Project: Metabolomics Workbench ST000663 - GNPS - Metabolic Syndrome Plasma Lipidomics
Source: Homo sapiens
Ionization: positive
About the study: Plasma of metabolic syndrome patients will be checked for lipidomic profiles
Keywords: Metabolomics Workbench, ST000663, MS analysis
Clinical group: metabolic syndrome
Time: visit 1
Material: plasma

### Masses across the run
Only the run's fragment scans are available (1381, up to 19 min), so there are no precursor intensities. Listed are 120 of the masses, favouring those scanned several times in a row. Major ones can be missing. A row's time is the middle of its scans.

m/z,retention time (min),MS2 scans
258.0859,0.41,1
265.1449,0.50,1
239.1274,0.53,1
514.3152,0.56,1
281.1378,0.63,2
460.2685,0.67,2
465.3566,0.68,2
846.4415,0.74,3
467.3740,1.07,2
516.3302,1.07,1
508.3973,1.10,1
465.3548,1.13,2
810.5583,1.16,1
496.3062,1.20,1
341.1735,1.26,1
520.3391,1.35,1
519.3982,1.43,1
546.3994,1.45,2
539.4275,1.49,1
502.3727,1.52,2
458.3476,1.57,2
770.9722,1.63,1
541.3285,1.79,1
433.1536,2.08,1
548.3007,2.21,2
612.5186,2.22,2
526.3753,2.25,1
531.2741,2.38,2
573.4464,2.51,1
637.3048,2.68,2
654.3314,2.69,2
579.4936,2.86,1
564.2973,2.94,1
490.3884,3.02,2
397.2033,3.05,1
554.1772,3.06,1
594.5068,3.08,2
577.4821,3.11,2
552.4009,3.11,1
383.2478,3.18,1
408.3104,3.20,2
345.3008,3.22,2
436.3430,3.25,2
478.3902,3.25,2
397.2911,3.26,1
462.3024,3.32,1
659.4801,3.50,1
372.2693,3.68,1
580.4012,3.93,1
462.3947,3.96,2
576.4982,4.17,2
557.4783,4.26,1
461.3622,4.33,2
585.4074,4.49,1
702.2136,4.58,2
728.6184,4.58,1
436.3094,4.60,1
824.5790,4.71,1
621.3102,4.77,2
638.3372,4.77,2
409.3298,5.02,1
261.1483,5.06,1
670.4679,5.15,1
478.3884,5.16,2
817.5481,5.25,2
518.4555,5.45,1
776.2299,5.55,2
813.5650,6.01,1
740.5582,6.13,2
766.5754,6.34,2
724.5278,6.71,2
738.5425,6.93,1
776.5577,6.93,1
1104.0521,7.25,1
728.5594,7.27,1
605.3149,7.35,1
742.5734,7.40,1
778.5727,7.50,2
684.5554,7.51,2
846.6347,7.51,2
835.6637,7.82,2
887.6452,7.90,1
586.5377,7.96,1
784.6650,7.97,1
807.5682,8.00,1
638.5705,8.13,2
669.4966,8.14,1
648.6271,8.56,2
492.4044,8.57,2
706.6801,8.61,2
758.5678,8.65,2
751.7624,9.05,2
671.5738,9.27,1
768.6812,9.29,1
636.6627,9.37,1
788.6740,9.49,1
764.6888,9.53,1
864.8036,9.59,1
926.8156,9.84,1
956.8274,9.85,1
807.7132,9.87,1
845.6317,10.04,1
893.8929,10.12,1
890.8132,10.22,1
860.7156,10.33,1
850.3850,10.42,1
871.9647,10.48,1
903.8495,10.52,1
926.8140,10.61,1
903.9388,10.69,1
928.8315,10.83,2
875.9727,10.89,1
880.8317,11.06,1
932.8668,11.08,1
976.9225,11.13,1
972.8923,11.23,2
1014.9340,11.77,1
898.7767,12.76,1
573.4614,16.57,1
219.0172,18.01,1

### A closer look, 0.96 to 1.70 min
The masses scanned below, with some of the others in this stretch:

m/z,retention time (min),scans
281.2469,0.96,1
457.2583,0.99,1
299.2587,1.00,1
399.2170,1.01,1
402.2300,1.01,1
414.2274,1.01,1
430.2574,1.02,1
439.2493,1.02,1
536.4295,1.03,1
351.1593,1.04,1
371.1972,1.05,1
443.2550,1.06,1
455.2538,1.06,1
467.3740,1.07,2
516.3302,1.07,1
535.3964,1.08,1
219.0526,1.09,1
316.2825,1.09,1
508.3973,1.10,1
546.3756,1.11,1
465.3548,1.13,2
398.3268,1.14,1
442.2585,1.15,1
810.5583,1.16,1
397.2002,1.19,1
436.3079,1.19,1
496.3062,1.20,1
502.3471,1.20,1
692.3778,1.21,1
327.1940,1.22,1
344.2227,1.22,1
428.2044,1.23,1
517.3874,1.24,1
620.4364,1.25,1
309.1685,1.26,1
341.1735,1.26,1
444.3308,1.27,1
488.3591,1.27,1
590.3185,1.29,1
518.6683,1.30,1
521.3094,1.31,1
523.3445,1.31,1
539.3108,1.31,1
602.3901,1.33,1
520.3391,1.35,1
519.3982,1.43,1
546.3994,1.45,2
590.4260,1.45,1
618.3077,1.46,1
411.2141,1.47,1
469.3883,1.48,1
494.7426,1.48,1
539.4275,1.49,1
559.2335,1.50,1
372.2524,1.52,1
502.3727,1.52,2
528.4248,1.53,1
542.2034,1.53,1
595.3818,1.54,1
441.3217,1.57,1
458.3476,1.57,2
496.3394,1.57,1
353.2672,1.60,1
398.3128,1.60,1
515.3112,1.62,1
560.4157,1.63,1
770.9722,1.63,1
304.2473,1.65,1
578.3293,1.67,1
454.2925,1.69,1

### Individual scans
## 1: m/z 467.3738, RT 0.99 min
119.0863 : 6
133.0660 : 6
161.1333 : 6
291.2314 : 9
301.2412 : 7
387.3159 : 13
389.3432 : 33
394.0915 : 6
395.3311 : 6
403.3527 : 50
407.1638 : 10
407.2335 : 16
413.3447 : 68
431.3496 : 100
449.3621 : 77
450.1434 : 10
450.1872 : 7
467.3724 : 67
Ion formula probably C28H51O5+. This scan alone may not settle the call. Confidence 0.74.

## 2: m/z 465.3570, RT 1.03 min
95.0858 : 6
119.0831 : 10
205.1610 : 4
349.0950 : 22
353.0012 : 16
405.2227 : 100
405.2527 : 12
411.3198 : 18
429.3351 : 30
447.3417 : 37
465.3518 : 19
Assigned ions: 429.3351 C28H45O3+, 95.0858 C7H11+. Ion formula probably C28H49O5+.

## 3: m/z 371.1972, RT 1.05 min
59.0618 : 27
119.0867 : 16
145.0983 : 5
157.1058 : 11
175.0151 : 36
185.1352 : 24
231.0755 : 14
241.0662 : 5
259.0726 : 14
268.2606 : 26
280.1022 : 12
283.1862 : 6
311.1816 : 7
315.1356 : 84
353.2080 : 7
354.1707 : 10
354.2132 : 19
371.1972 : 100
Losses from the precursor: NH3 to 354.1707, C4H8 to 315.1356. By mass alone: 119.0867 C9H11+.

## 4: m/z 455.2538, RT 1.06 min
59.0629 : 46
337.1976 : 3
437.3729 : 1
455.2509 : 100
Composition C26H35N2O5+; not identified further. This ion alone may not settle the call.

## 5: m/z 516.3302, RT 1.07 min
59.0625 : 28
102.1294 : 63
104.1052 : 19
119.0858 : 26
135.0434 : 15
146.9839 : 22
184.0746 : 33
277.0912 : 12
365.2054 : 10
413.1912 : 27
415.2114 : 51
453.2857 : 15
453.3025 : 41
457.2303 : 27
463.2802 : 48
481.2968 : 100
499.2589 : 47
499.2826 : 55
Losses from the precursor: H2O + NH3 to 481.2968. By mass alone: 119.0858 C9H11+.

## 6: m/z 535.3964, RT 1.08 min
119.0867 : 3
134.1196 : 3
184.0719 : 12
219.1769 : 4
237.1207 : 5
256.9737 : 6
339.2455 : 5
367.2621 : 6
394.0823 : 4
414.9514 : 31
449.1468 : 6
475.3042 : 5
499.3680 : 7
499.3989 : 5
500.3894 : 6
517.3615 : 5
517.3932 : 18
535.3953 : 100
By mass alone: 119.0867 C9H11+.

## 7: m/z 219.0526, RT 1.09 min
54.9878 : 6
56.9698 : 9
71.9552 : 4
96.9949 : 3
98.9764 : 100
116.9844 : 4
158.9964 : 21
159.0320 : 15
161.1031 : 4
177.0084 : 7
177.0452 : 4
Likely metal adduct ion. Confidence 0.60.

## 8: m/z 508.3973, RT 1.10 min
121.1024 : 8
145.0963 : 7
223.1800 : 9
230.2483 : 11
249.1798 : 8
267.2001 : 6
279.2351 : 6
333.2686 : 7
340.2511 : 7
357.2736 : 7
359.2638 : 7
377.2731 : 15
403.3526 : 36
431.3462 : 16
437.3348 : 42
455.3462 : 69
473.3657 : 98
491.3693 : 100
Composition C30H54NO5+; not identified further. This scan alone may not settle the call.

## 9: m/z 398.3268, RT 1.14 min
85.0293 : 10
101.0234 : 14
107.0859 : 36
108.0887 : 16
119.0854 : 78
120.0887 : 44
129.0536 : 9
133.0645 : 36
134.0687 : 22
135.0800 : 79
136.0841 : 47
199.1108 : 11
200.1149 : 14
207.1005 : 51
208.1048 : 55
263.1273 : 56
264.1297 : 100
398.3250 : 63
Assigned product ions: 135.0800 C9H11O+, 119.0854 C9H11+. Ion formula probably C23H44NO4+.

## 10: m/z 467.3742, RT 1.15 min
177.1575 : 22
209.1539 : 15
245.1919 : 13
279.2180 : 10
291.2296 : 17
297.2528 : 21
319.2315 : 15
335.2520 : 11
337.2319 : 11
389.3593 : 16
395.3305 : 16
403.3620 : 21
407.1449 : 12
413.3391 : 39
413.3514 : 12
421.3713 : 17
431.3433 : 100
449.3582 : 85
Ion formula probably C28H51O5+. This scan alone may not settle the call.

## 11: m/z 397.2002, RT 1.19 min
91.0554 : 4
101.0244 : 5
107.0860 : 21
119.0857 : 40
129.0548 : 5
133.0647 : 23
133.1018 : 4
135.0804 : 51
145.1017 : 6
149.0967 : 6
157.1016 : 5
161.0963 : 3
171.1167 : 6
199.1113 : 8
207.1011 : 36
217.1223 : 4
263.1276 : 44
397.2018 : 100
Assigned product ions: 263.1276 C15H19O4+, 135.0804 C9H11O+, 119.0857 C9H11+. Ion formula probably C24H29O5+. Confidence 0.58.
Structure candidates for C24H30O6 [M+H-H2O]+, most likely first: 10% Dimethyldibenzylidene sorbitol, Cc1ccc(C2OC3COC(c4ccc(C)c(C)c4)OC3C(C(O)CO)O2)cc1C; 3% Cc1cc(C)cc(C2OC3COC(c4cc(C)cc(C)c4)OC3C(C(O)CO)O2)c1; 87% not listed

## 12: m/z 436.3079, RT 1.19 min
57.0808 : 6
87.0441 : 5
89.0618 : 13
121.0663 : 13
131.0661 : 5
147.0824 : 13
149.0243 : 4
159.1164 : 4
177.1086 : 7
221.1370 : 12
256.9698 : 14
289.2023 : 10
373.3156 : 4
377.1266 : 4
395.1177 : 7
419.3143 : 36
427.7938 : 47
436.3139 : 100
By mass alone: 159.1164 C12H15+, 87.0441 C4H7O2+.

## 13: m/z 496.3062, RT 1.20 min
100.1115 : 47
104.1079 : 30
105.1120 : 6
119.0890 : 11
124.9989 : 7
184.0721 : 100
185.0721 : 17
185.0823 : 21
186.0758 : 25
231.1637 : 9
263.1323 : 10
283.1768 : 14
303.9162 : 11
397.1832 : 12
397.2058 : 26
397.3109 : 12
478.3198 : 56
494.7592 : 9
By mass alone: 104.1079 C5H14NO+, 100.1115 C6H14N+.

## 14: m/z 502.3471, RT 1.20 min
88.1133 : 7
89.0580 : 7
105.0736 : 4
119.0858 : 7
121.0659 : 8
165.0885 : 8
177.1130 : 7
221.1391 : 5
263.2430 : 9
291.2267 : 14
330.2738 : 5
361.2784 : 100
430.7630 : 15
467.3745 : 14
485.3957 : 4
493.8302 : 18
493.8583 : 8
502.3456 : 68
By mass alone: 121.0659 C8H9O+, 119.0858 C9H11+, 88.1133 C5H14N+.

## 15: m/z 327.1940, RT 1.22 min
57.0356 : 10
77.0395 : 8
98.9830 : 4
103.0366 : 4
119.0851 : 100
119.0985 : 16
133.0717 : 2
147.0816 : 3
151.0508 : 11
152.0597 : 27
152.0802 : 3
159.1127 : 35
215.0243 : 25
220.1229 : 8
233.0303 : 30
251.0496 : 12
By mass alone: 119.0851 C9H11+, 77.0395 C6H5+.

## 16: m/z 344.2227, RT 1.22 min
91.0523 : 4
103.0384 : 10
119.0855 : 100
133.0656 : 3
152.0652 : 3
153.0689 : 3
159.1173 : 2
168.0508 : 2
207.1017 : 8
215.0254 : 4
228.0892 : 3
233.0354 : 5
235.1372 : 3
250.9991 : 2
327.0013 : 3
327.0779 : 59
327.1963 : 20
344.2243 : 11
Losses from the precursor: NH3 to 327.1963. By mass alone: 119.0855 C9H11+, 103.0384 C4H7O3+.

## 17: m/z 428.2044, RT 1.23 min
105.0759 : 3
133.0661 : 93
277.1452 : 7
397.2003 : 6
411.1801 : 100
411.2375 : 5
Candidate ion formulas, none certain: C22H29F3NO4+ 0.08. Losses from the precursor: NH3 to 411.1801.

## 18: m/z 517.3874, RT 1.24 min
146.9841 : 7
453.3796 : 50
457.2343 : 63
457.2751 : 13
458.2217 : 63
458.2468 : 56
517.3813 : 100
Ion formula probably C32H53O5+. This ion alone may not settle the call.

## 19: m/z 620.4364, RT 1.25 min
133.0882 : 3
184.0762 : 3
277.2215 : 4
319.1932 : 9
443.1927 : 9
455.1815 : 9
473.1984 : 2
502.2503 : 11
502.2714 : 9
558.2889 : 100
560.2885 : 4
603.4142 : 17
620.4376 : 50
Ion formula probably C32H62NO10+. This scan alone may not settle the call. Some main peaks are unassigned, so the spectrum may be mixed.

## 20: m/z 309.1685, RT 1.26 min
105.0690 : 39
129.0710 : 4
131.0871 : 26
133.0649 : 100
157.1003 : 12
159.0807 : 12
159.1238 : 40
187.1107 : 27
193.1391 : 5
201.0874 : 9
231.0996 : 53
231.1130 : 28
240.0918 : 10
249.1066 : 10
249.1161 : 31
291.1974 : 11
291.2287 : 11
Ion formula probably C17H25O5+. This scan alone may not settle the call.

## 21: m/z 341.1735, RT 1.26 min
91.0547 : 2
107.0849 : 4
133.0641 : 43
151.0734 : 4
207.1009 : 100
Peaks explained: 207.1009 C12H15O3+, 133.0641 C9H9O+. C21H25O4+; most likely C21H24O4 as [M+H]+. No structure assigned. Confidence 0.75.
Structure candidates for C21H24O4 [M+H]+, most likely first: 16% Bisphenol A diglycidyl ether, CC(C)(c1ccc(OCC2CO2)cc1)c1ccc(OCC2CO2)cc1; 84% not listed

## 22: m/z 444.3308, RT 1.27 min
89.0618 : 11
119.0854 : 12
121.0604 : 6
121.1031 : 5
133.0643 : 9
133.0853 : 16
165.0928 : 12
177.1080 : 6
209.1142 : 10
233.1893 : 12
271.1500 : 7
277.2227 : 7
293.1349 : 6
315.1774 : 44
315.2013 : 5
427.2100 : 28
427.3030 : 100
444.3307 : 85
[M+NH4]+ of C24H42O6; best candidate, uncertain: CC(C)(C)CC(C)(C)c1ccc(OCCOCCOCCOCCOCCO)cc1. This scan alone may not settle the call. Confidence 0.70.
Structure candidates for C24H42O6 [M+NH4]+, most likely first: 70% CC(C)(C)CC(C)(C)c1ccc(OCCOCCOCCOCCOCCO)cc1; 3% CCCCCC(C)(C)c1ccc(OCCOCCOCCOCCOCCO)cc1; 27% not listed

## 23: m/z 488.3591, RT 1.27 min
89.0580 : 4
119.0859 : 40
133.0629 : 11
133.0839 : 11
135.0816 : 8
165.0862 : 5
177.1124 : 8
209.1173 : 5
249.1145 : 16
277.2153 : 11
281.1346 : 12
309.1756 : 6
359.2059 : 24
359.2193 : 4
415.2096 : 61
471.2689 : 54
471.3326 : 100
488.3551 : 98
Peaks explained: 471.3326 C26H47O7+, 359.2059 C18H31O7+, 119.0859 C9H11+. [M+NH4]+ of C26H46O7, probably CC(C)(C)CC(C)(C)c1ccc(OCCOCCOCCOCCOCCOCCO)cc1.

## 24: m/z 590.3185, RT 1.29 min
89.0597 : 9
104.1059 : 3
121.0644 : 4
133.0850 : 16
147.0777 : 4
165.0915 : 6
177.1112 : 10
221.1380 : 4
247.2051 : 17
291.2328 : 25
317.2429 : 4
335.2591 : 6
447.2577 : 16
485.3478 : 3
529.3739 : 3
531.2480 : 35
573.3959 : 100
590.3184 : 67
Ion formula probably C30H50NNaO7P+. This scan alone may not settle the call.

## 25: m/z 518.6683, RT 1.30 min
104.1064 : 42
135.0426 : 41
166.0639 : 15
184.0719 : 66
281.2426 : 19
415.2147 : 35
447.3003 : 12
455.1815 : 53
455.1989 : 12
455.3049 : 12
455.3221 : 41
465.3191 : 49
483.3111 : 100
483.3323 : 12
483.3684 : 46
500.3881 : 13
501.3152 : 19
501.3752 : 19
By mass alone: 104.1064 C5H14NO+.

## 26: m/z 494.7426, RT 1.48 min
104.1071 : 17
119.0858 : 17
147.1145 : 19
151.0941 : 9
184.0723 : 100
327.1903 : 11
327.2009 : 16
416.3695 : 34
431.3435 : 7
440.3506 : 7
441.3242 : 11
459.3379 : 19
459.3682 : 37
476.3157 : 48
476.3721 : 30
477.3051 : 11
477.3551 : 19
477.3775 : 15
By mass alone: 119.0858 C9H11+, 104.1071 C5H14NO+.

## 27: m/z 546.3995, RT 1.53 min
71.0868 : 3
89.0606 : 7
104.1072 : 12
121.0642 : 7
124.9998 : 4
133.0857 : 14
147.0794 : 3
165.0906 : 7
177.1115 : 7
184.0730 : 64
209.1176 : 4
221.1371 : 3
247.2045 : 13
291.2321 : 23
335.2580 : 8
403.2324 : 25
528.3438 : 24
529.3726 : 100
Losses from the precursor: NH3 to 529.3726. By mass alone: 104.1072 C5H14NO+, 89.0606 C4H9O2+.

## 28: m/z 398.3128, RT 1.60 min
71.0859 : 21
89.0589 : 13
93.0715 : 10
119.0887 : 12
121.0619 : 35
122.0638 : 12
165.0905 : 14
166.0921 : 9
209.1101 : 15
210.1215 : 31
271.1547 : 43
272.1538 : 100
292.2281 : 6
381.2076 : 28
By mass alone: 89.0589 C4H9O2+, 71.0859 C5H11+.

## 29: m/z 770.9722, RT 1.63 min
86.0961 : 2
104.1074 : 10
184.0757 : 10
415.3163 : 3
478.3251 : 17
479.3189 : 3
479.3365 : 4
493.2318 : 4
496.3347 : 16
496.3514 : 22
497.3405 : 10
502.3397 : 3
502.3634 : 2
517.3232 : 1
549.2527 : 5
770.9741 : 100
By mass alone: 104.1074 C5H14NO+, 86.0961 C5H12N+.

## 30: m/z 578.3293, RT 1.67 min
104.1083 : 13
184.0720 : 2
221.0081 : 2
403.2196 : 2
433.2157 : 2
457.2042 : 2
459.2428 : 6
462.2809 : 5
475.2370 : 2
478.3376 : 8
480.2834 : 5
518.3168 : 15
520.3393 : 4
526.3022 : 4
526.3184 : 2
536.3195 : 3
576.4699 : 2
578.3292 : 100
Losses from the precursor: C2H2O to 536.3195.

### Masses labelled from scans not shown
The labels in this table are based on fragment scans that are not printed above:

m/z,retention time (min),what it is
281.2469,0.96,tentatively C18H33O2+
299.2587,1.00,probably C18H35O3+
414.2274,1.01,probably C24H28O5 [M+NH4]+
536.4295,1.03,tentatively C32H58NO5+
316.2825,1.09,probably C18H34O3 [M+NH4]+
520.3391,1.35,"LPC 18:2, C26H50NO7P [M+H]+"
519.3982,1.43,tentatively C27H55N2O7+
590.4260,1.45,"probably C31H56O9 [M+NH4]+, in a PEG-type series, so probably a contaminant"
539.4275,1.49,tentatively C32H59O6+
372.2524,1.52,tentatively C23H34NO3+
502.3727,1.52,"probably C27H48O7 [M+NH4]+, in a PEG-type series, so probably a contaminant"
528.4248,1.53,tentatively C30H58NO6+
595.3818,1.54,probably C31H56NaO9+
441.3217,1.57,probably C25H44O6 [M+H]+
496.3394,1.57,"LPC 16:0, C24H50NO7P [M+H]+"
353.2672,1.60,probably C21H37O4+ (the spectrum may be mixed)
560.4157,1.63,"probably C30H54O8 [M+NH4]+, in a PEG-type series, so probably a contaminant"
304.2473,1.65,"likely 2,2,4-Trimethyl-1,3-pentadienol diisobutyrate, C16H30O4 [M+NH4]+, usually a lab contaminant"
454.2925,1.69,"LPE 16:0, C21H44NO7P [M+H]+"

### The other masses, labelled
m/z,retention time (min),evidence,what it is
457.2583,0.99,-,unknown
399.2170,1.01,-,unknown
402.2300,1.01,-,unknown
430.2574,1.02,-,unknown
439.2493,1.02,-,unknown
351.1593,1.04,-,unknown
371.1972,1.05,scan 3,unknown
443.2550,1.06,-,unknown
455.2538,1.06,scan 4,probably C26H35N2O5+
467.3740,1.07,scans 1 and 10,tentatively C28H51O5+
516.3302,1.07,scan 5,unknown
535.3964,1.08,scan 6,unknown
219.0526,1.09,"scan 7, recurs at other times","probably a metal adduct ion (perhaps background, or a peak's tail)"
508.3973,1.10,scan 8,probably C30H54NO5+
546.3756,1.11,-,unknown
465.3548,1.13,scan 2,tentatively C28H49O5+
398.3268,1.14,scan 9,tentatively C23H44NO4+
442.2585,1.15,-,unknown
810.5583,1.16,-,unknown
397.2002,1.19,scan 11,tentatively C24H29O5+
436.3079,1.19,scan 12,unknown
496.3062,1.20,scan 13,unknown
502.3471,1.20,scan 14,unknown
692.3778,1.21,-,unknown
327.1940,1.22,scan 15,unknown
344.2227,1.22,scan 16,unknown
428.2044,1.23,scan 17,unknown
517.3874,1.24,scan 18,tentatively C32H53O5+
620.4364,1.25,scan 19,tentatively C32H62NO10+ (the spectrum may be mixed)
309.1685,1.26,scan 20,tentatively C17H25O5+
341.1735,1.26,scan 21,probably C21H24O4 [M+H]+
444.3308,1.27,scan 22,"tentatively CC(C)(C)CC(C)(C)c1ccc(OCCOCCOCCOCCOCCO)cc1, C24H42O6 [M+NH4]+, usually a lab contaminant"
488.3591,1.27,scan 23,"likely CC(C)(C)CC(C)(C)c1ccc(OCCOCCOCCOCCOCCOCCO)cc1, C26H46O7 [M+NH4]+, usually a lab contaminant"
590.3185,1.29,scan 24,tentatively C30H50NNaO7P+
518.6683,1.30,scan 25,unknown
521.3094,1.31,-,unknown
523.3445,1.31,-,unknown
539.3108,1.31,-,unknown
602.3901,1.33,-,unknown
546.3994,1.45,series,"probably an ethoxylated polymer, in a series with steps of C2H4O"
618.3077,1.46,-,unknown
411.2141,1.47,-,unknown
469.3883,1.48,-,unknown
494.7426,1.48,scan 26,unknown
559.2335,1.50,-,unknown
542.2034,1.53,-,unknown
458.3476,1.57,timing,probably [M+NH4]+ of the molecule that gives 441.3217 (C25H44O6)
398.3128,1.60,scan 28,unknown
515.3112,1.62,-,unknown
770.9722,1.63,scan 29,unknown
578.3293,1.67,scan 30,unknown

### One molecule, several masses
- At 1.57 min, 2 masses probably come from one molecule, C25H44O6: 441.3217 [M+H]+ and 458.3476 [M+NH4]+.